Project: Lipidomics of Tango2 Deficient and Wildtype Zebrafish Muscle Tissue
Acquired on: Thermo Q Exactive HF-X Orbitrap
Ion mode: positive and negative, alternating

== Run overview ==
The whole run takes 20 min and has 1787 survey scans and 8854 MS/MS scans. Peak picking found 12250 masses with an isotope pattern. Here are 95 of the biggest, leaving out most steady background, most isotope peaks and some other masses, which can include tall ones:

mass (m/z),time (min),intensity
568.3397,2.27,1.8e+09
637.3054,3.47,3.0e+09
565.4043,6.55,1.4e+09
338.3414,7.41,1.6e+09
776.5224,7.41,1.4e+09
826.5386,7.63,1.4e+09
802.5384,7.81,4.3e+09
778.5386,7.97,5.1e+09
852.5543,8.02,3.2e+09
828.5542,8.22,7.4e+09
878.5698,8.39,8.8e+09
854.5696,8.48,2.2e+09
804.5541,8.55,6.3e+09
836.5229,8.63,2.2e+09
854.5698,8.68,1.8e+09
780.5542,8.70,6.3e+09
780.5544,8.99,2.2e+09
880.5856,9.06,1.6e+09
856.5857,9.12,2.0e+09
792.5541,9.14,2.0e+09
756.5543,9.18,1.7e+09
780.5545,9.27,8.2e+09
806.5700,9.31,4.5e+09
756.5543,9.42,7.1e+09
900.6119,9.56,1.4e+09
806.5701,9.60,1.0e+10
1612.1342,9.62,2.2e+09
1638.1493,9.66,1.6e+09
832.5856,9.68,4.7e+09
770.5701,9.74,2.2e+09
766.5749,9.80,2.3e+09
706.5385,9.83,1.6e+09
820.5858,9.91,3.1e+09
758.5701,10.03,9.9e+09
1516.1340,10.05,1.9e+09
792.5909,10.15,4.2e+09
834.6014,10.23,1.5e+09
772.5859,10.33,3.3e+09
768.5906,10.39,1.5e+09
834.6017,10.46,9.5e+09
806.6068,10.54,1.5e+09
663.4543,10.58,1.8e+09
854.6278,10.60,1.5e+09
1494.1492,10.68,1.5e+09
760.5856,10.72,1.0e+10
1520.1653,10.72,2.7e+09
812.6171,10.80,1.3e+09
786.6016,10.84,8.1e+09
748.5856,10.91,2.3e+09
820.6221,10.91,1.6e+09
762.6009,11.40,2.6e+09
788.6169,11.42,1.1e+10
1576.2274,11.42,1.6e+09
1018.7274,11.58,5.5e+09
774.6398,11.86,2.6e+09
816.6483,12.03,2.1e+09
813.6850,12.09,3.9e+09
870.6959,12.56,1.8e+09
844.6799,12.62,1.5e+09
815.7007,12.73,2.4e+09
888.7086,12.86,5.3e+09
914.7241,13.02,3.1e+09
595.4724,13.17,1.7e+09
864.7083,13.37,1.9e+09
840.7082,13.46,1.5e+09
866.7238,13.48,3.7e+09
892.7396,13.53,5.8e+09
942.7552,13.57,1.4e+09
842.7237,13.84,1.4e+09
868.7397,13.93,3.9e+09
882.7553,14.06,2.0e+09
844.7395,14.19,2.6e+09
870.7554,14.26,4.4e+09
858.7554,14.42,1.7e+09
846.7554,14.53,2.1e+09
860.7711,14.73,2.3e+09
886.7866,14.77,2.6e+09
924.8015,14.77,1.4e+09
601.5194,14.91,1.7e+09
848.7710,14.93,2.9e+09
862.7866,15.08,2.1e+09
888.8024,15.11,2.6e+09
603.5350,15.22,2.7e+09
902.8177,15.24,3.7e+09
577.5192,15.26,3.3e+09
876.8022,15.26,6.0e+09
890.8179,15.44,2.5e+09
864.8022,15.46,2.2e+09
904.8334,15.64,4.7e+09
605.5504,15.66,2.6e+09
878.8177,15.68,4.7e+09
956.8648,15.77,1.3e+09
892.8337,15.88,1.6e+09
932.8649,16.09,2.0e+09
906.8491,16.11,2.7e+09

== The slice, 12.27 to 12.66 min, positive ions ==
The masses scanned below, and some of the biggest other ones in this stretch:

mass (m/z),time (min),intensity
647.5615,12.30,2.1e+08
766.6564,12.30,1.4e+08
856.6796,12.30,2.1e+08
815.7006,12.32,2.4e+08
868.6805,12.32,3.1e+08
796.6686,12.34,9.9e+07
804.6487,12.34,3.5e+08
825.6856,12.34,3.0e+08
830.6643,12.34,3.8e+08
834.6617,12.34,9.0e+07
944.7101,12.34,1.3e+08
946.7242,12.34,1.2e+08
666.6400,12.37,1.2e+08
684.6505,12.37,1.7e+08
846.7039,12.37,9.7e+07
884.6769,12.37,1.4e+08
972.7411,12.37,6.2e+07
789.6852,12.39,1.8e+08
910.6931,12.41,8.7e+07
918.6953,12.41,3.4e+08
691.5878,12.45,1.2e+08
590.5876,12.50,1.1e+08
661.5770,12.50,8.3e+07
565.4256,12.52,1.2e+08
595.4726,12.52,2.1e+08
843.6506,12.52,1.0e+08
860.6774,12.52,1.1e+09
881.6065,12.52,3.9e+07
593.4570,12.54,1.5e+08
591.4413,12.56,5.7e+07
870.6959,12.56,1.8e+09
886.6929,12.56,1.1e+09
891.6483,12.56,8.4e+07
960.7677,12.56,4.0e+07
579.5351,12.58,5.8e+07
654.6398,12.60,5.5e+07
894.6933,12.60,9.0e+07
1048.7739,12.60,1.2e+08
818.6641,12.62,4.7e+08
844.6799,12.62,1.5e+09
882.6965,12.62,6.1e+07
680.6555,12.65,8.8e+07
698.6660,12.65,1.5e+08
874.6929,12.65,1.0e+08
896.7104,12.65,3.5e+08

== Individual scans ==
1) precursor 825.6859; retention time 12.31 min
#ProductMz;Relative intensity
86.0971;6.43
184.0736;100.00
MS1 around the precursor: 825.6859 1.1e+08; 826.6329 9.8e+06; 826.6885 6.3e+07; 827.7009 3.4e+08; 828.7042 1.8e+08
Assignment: The ion is C48H94N2O6P+. Estimated probability 0.99.
Annotated peaks:
- 86.0971 = C5H12N+
- 184.0736 = C5H15NO4P+

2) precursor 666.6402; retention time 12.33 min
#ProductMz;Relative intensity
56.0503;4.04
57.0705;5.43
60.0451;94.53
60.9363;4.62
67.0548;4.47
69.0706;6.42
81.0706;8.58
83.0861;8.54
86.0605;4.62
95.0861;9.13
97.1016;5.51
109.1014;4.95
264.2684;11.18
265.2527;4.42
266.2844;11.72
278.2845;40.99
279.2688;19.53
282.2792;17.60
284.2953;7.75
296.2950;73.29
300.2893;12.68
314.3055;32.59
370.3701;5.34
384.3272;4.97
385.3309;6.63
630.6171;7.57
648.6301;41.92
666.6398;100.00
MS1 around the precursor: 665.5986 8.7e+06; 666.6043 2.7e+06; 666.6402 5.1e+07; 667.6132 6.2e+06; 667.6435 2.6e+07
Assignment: The ion is C42H84NO4+. Estimated probability 1.00.
Annotated peaks:
- 56.0503 = C3H6N+
- 57.0705 = C4H9+
- 60.0451 = C2H6NO+
- 67.0548 = C5H7+
- 69.0706 = C5H9+
- 81.0706 = C6H9+
- 83.0861 = C6H11+
- 86.0605 = C4H8NO+
- 95.0861 = C7H11+
- 97.1016 = C7H13+
- 109.1014 = C8H13+
- 266.2844 = C18H36N+
- 278.2845 = C19H36N+
- 279.2688 = C19H35O+
- 284.2953 = C18H38NO+
- 296.2950 = C19H38NO+
- 370.3701 = C23H48NO2+
- 648.6301 = C42H82NO3+ (loss of H2O)
- 666.6398 = precursor

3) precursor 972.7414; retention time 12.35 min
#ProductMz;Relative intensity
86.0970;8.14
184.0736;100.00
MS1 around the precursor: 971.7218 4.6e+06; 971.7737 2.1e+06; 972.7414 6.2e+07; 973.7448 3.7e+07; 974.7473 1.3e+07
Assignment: C58H103NO8P+; most likely C58H102NO8P as [M+H]+. No structure assigned. Estimated probability 1.00. Likely class: Glycerophospholipids.
Annotated peaks:
- 86.0970 = C5H12N+
- 184.0736 = C5H15NO4P+

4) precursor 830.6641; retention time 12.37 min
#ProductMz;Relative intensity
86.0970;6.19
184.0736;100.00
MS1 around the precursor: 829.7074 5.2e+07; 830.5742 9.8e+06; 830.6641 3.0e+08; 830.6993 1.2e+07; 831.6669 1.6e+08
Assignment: The ion is C47H93NO8P+. Estimated probability 1.00. Likely class: Glycerophospholipids.
Annotated peaks:
- 86.0970 = C5H12N+
- 184.0736 = C5H15NO4P+

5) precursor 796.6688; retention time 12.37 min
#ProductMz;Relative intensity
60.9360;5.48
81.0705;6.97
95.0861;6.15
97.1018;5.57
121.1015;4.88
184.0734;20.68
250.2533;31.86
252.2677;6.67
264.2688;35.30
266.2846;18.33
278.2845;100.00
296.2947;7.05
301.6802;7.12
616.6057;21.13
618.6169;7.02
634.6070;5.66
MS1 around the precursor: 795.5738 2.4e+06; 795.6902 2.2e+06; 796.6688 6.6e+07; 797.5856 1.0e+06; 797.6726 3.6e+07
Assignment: Level 3: HexCer 41:2;O2 | C47H89NO8 | [M+H]+.
Annotated peaks:
- 81.0705 = C6H9+
- 95.0861 = C7H11+
- 97.1018 = C7H13+
- 121.1015 = C9H13+
- 250.2533 = C17H32N+
- 264.2688 = C18H34N+
- 266.2846 = C18H36N+
- 278.2845 = C19H36N+
- 616.6057 = C41H78NO2+ (loss of C6H12O6)

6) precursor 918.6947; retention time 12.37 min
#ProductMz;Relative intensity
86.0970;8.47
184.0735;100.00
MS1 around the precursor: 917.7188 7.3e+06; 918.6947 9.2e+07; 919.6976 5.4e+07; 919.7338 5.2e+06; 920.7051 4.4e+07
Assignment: C54H97NO8P+; most likely C54H96NO8P as [M+H]+. No structure assigned. Estimated probability 1.00. Likely class: Glycerophospholipids.
Annotated peaks:
- 86.0970 = C5H12N+
- 184.0735 = C5H15NO4P+

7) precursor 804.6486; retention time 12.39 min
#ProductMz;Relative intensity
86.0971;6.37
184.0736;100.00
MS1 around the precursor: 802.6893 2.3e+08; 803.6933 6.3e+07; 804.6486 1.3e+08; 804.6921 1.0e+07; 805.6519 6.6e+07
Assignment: Level 3: PC 37:0 | C45H90NO8P | [M+H]+. Only the total of carbons and double bonds is known.
Annotated peaks:
- 86.0971 = C5H12N+
- 184.0736 = C5H15NO4P+

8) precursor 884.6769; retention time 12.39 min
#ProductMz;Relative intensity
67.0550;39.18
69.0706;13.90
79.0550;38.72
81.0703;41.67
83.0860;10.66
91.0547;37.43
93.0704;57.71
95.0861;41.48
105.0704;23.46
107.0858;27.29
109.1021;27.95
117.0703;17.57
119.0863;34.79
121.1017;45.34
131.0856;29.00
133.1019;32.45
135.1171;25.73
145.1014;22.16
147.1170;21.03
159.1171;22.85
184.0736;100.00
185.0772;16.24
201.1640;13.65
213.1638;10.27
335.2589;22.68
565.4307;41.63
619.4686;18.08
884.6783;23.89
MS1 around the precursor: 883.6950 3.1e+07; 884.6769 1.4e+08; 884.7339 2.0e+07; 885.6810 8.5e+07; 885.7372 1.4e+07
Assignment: Precursor ion composition C57H90NO6+; no structure assigned.
Annotated peaks:
- 67.0550 = C5H7+
- 69.0706 = C5H9+
- 79.0550 = C6H7+
- 81.0703 = C6H9+
- 83.0860 = C6H11+
- 91.0547 = C7H7+
- 93.0704 = C7H9+
- 95.0861 = C7H11+
- 105.0704 = C8H9+
- 107.0858 = C8H11+
- 109.1021 = C8H13+
- 117.0703 = C9H9+
- 119.0863 = C9H11+
- 121.1017 = C9H13+
- 131.0856 = C10H11+
- 133.1019 = C10H13+
- 135.1171 = C10H15+
- 145.1014 = C11H13+
- 147.1170 = C11H15+
- 159.1171 = C12H15+
- 201.1640 = C15H21+
- 213.1638 = C16H21+
- 335.2589 = C21H35O3+
- 565.4307 = C40H55NO+•
- 884.6783 = precursor

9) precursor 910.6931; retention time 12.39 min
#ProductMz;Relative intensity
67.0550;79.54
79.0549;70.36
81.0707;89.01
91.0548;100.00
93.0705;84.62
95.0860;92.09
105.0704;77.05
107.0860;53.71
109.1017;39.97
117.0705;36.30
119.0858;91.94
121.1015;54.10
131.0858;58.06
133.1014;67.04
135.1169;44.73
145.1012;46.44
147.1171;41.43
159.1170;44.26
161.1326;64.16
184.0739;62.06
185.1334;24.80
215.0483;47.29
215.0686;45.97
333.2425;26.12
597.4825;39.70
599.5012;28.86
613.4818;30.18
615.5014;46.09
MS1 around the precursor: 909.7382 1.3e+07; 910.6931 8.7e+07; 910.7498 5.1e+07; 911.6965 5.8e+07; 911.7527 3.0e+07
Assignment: C59H88O6, [M+NH4]+: TG 56:13 or an isomer (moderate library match). Sum composition; the individual chains are not resolved.
Annotated peaks:
- 67.0550 = C5H7+
- 79.0549 = C6H7+
- 81.0707 = C6H9+
- 91.0548 = C7H7+
- 93.0705 = C7H9+
- 95.0860 = C7H11+
- 105.0704 = C8H9+
- 107.0860 = C8H11+
- 109.1017 = C8H13+
- 117.0705 = C9H9+
- 119.0858 = C9H11+
- 121.1015 = C9H13+
- 131.0858 = C10H11+
- 133.1014 = C10H13+
- 135.1169 = C10H15+
- 145.1012 = C11H13+
- 147.1171 = C11H15+
- 159.1170 = C12H15+
- 161.1326 = C12H17+
- 185.1334 = C14H17+

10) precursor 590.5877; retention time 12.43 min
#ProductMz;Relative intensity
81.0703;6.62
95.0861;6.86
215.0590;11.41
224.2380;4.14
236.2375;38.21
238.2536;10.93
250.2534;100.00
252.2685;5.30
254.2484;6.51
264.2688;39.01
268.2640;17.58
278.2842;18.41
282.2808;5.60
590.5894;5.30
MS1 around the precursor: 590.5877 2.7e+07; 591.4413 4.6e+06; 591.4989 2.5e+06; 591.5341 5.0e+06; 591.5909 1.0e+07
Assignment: Level 3: Cer 39:1;O2 | C39H77NO3 | [M+H-H2O]+.
Annotated peaks:
- 81.0703 = C6H9+
- 95.0861 = C7H11+
- 224.2380 = C15H30N+
- 236.2375 = C16H30N+
- 238.2536 = C16H32N+
- 250.2534 = C17H32N+
- 254.2484 = C16H32NO+
- 264.2688 = C18H34N+
- 268.2640 = C17H34NO+
- 282.2808 = C18H36NO+
- 590.5894 = precursor

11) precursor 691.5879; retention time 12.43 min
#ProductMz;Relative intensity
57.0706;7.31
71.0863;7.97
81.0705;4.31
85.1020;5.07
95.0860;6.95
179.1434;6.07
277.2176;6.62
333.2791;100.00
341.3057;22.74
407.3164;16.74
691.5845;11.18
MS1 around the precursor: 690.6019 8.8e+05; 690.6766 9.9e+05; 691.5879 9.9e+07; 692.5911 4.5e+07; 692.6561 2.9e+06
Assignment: C43H79O6+; most likely C43H78O6 as [M+H]+. No structure assigned. Estimated probability 0.91.
Annotated peaks:
- 57.0706 = C4H9+
- 71.0863 = C5H11+
- 81.0705 = C6H9+
- 85.1020 = C6H13+
- 95.0860 = C7H11+
- 179.1434 = C12H19O+
- 277.2176 = C18H29O2+
- 333.2791 = C22H37O2+
- 341.3057 = C21H41O3+
- 407.3164 = C25H43O4+
- 691.5845 = precursor

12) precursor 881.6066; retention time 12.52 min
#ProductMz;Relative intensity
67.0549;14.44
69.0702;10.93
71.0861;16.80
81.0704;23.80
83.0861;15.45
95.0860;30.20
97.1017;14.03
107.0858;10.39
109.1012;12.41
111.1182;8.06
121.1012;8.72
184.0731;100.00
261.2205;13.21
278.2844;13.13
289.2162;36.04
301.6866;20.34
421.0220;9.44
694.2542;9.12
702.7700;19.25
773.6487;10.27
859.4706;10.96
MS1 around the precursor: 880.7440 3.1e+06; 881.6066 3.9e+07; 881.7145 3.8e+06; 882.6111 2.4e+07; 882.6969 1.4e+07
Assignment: Fragments with one fitting formula: 121.1012 C9H13+, 109.1012 C8H13+, 107.0858 C8H11+, 97.1017 C7H13+, 95.0860 C7H11+, 83.0861 C6H11+, 81.0704 C6H9+, 71.0861 C5H11+, 69.0702 C5H9+, 67.0549 C5H7+.

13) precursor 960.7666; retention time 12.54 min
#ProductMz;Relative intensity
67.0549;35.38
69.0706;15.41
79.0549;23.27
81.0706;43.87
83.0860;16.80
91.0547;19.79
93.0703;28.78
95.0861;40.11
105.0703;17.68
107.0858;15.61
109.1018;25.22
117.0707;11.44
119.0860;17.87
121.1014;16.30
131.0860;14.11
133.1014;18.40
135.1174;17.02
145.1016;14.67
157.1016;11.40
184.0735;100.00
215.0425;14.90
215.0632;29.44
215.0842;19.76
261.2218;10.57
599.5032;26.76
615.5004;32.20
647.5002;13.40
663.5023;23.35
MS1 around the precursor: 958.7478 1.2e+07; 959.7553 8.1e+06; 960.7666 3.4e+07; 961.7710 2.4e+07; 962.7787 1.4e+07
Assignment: C61H102NO7+ fits the precursor's mass; [M+NH4]+ of C61H98O7. Structure not assigned.
Annotated peaks:
- 67.0549 = C5H7+
- 69.0706 = C5H9+
- 79.0549 = C6H7+
- 81.0706 = C6H9+
- 83.0860 = C6H11+
- 91.0547 = C7H7+
- 93.0703 = C7H9+
- 95.0861 = C7H11+
- 105.0703 = C8H9+
- 107.0858 = C8H11+
- 109.1018 = C8H13+
- 117.0707 = C9H9+
- 119.0860 = C9H11+
- 121.1014 = C9H13+
- 131.0860 = C10H11+
- 133.1014 = C10H13+
- 135.1174 = C10H15+
- 145.1016 = C11H13+
- 157.1016 = C12H13+
- 215.0425 = C8H9NO6+•
- 261.2218 = C18H29O+
- 615.5004 = C39H67O5+
- 663.5023 = C43H67O5+

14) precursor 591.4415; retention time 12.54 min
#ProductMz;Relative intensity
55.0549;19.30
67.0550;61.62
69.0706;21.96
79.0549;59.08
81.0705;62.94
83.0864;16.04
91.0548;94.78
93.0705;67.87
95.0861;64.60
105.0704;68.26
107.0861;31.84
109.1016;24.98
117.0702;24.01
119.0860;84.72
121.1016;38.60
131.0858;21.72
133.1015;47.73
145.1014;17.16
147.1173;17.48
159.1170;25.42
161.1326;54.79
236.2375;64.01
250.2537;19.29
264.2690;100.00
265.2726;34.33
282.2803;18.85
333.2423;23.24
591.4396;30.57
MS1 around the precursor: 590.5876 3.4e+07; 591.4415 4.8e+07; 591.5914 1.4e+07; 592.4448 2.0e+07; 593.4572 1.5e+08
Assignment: Fragments with one fitting formula: 161.1326 C12H17+, 159.1170 C12H15+, 147.1173 C11H15+, 145.1014 C11H13+, 133.1015 C10H13+, 131.0858 C10H11+, 121.1016 C9H13+, 119.0860 C9H11+, 117.0702 C9H9+, 109.1016 C8H13+, 107.0861 C8H11+, 105.0704 C8H9+, 95.0861 C7H11+, 93.0705 C7H9+, 91.0548 C7H7+, 83.0864 C6H11+, 81.0705 C6H9+, 79.0549 C6H7+, 69.0706 C5H9+, 67.0550 C5H7+, 55.0549 C4H7+. Possible markers: 91.0548 (benzyl or tropylium).

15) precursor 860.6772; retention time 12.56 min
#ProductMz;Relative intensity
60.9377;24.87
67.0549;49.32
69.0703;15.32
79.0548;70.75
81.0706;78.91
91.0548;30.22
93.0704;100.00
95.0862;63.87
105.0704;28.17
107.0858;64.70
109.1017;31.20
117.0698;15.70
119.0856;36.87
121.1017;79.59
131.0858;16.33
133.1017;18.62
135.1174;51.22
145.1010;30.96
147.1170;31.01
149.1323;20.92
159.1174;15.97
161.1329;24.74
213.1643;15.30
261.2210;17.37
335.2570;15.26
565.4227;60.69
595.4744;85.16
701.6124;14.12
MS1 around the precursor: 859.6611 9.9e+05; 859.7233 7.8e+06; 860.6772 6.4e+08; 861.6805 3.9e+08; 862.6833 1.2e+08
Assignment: Best ion formula, uncertain: C55H90NO6+.
Annotated peaks:
- 67.0549 = C5H7+
- 69.0703 = C5H9+
- 79.0548 = C6H7+
- 81.0706 = C6H9+
- 91.0548 = C7H7+
- 93.0704 = C7H9+
- 95.0862 = C7H11+
- 105.0704 = C8H9+
- 107.0858 = C8H11+
- 109.1017 = C8H13+
- 117.0698 = C9H9+
- 119.0856 = C9H11+
- 121.1017 = C9H13+
- 131.0858 = C10H11+
- 133.1017 = C10H13+
- 135.1174 = C10H15+
- 145.1010 = C11H13+
- 147.1170 = C11H15+
- 149.1323 = C11H17+
- 159.1174 = C12H15+
- 161.1329 = C12H17+
- 213.1643 = C16H21+
- 595.4744 = C39H63O4+
- 701.6124 = C45H81O5+ (loss of C10H9NO)

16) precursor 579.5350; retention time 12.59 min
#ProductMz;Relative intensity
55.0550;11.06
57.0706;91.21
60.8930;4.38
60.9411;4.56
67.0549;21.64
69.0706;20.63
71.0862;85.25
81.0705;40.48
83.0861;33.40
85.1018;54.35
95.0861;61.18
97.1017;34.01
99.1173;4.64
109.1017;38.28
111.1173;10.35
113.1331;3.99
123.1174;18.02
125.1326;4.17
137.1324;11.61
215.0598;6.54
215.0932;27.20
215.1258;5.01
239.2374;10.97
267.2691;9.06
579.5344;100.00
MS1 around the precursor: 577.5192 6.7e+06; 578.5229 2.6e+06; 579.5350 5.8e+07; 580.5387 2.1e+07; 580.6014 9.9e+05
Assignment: C37H71O4+; most likely C37H72O5 as [M+H-H2O]+. No structure assigned. Estimated probability 0.86. Likely class: Glycerolipids.
Annotated peaks:
- 55.0550 = C4H7+
- 57.0706 = C4H9+
- 67.0549 = C5H7+
- 69.0706 = C5H9+
- 71.0862 = C5H11+
- 81.0705 = C6H9+
- 83.0861 = C6H11+
- 85.1018 = C6H13+
- 95.0861 = C7H11+
- 97.1017 = C7H13+
- 99.1173 = C7H15+
- 109.1017 = C8H13+
- 111.1173 = C8H15+
- 113.1331 = C8H17+
- 123.1174 = C9H15+
- 125.1326 = C9H17+
- 137.1324 = C10H17+
- 239.2374 = C16H31O+
- 267.2691 = C18H35O+
- 579.5344 = precursor

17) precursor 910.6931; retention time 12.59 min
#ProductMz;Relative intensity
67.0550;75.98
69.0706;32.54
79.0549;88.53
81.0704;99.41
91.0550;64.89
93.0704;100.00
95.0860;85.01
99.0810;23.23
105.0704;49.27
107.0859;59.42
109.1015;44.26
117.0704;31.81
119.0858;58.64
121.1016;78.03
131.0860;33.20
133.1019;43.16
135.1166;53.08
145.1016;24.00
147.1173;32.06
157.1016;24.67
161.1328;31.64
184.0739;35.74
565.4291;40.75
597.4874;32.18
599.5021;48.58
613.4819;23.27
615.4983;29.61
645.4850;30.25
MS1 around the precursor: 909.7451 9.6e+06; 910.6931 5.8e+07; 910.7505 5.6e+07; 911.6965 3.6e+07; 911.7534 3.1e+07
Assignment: Best formula C59H88O6 as [M+NH4]+; not identified further.
Annotated peaks:
- 67.0550 = C5H7+
- 69.0706 = C5H9+
- 79.0549 = C6H7+
- 81.0704 = C6H9+
- 91.0550 = C7H7+
- 93.0704 = C7H9+
- 95.0860 = C7H11+
- 99.0810 = C6H11O+
- 105.0704 = C8H9+
- 107.0859 = C8H11+
- 109.1015 = C8H13+
- 117.0704 = C9H9+
- 119.0858 = C9H11+
- 121.1016 = C9H13+
- 131.0860 = C10H11+
- 133.1019 = C10H13+
- 135.1166 = C10H15+
- 145.1016 = C11H13+
- 147.1173 = C11H15+
- 157.1016 = C12H13+
- 161.1328 = C12H17+
- 565.4291 = C37H57O4+

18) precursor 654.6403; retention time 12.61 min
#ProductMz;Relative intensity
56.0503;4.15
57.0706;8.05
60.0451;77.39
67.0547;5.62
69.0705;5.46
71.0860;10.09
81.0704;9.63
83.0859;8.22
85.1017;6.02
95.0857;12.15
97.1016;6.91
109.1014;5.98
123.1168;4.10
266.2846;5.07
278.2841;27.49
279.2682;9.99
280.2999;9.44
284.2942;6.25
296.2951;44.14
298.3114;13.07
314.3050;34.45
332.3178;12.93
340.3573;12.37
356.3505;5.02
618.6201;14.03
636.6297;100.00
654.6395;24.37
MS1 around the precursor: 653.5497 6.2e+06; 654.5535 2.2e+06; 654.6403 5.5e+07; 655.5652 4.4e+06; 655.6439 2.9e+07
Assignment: C41H84NO4+; most likely C41H83NO4 as [M+H]+. No structure assigned. Estimated probability 0.99.
Annotated peaks:
- 56.0503 = C3H6N+
- 57.0706 = C4H9+
- 60.0451 = C2H6NO+
- 67.0547 = C5H7+
- 69.0705 = C5H9+
- 71.0860 = C5H11+
- 81.0704 = C6H9+
- 83.0859 = C6H11+
- 85.1017 = C6H13+
- 95.0857 = C7H11+
- 97.1016 = C7H13+
- 109.1014 = C8H13+
- 123.1168 = C9H15+
- 266.2846 = C18H36N+
- 296.2951 = C19H38NO+
- 298.3114 = C19H40NO+
- 332.3178 = C19H42NO3+
- 618.6201 = C41H80NO2+ (loss of 2 H2O)
- 636.6297 = C41H82NO3+ (loss of H2O)
- 654.6395 = precursor

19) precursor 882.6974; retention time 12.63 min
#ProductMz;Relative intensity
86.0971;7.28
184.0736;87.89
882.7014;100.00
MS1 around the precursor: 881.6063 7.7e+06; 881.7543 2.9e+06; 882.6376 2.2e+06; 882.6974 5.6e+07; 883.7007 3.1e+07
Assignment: Best ion formula, uncertain: C51H97NO8P+. Estimated probability 0.84. Likely class: Glycerophospholipids.
Annotated peaks:
- 86.0971 = C5H12N+
- 184.0736 = C5H15NO4P+
- 882.7014 = precursor

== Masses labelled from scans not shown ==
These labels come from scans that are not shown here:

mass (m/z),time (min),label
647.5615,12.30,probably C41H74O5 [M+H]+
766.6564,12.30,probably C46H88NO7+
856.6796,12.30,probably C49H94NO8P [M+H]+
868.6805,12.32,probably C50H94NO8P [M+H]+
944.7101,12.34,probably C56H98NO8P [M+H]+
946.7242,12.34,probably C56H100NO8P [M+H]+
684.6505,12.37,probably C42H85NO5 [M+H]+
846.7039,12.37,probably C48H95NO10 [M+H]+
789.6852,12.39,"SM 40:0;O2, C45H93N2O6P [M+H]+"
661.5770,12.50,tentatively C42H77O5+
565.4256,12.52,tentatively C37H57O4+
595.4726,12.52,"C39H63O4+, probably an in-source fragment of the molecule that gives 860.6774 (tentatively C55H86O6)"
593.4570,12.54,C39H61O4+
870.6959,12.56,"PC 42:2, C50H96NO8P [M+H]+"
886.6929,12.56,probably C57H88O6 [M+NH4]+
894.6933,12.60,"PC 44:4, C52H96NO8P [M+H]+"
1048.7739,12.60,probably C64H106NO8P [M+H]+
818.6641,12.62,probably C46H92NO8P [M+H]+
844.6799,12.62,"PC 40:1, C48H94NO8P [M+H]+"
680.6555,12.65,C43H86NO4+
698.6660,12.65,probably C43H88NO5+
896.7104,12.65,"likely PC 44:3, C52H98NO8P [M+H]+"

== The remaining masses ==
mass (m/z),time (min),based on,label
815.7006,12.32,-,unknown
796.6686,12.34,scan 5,"HexCer 41:2;O2, C47H89NO8 [M+H]+"
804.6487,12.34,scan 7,"PC 37:0, C45H90NO8P [M+H]+"
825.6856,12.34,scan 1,C48H94N2O6P+
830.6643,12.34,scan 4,C47H93NO8P+
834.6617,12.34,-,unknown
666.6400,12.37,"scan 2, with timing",probably [M+H-H2O]+ of the molecule that gives 684.6505 (C42H85NO5)
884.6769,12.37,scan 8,C57H90NO6+
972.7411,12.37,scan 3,probably C58H102NO8P [M+H]+
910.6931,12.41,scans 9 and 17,"tentatively TG 56:13 or an isomer, C59H88O6 [M+NH4]+"
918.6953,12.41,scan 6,probably C54H96NO8P [M+H]+
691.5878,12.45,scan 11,probably C43H78O6 [M+H]+
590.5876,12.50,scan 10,"Cer 39:1;O2, C39H77NO3 [M+H-H2O]+"
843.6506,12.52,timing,probably [M+H]+ of the molecule that gives 860.6774 (tentatively C55H86O6)
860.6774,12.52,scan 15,"tentatively C55H90NO6+, which with 843.6506, 881.6065 and 595.4726 fits [M+NH4]+ of C55H86O6"
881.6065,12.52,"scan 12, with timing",probably [M+K]+ of the molecule that gives 860.6774 (tentatively C55H86O6)
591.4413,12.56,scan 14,unknown
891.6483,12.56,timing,probably [M+Na]+ of the molecule that gives 886.6929 (C57H88O6)
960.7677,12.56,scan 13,probably C61H98O7 [M+NH4]+
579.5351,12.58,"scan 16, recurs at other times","probably C37H72O5 [M+H-H2O]+ (perhaps background, or a peak's tail)"
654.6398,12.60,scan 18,probably C41H83NO4 [M+H]+
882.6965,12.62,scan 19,tentatively C51H97NO8P+
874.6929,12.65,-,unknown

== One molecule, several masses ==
- At 12.37 min, 2 masses probably come from one molecule, C42H85NO5: 684.6505 [M+H]+ and 666.6400 [M+H-H2O]+.
- At 12.52 min, 4 masses probably come from one molecule, C55H86O6: 860.6774 [M+NH4]+, 843.6506 [M+H]+, 881.6065 [M+K]+ and 595.4726 fragment.
- At 12.56 min, 2 masses probably come from one molecule, C57H88O6: 886.6929 [M+NH4]+ and 891.6483 [M+Na]+.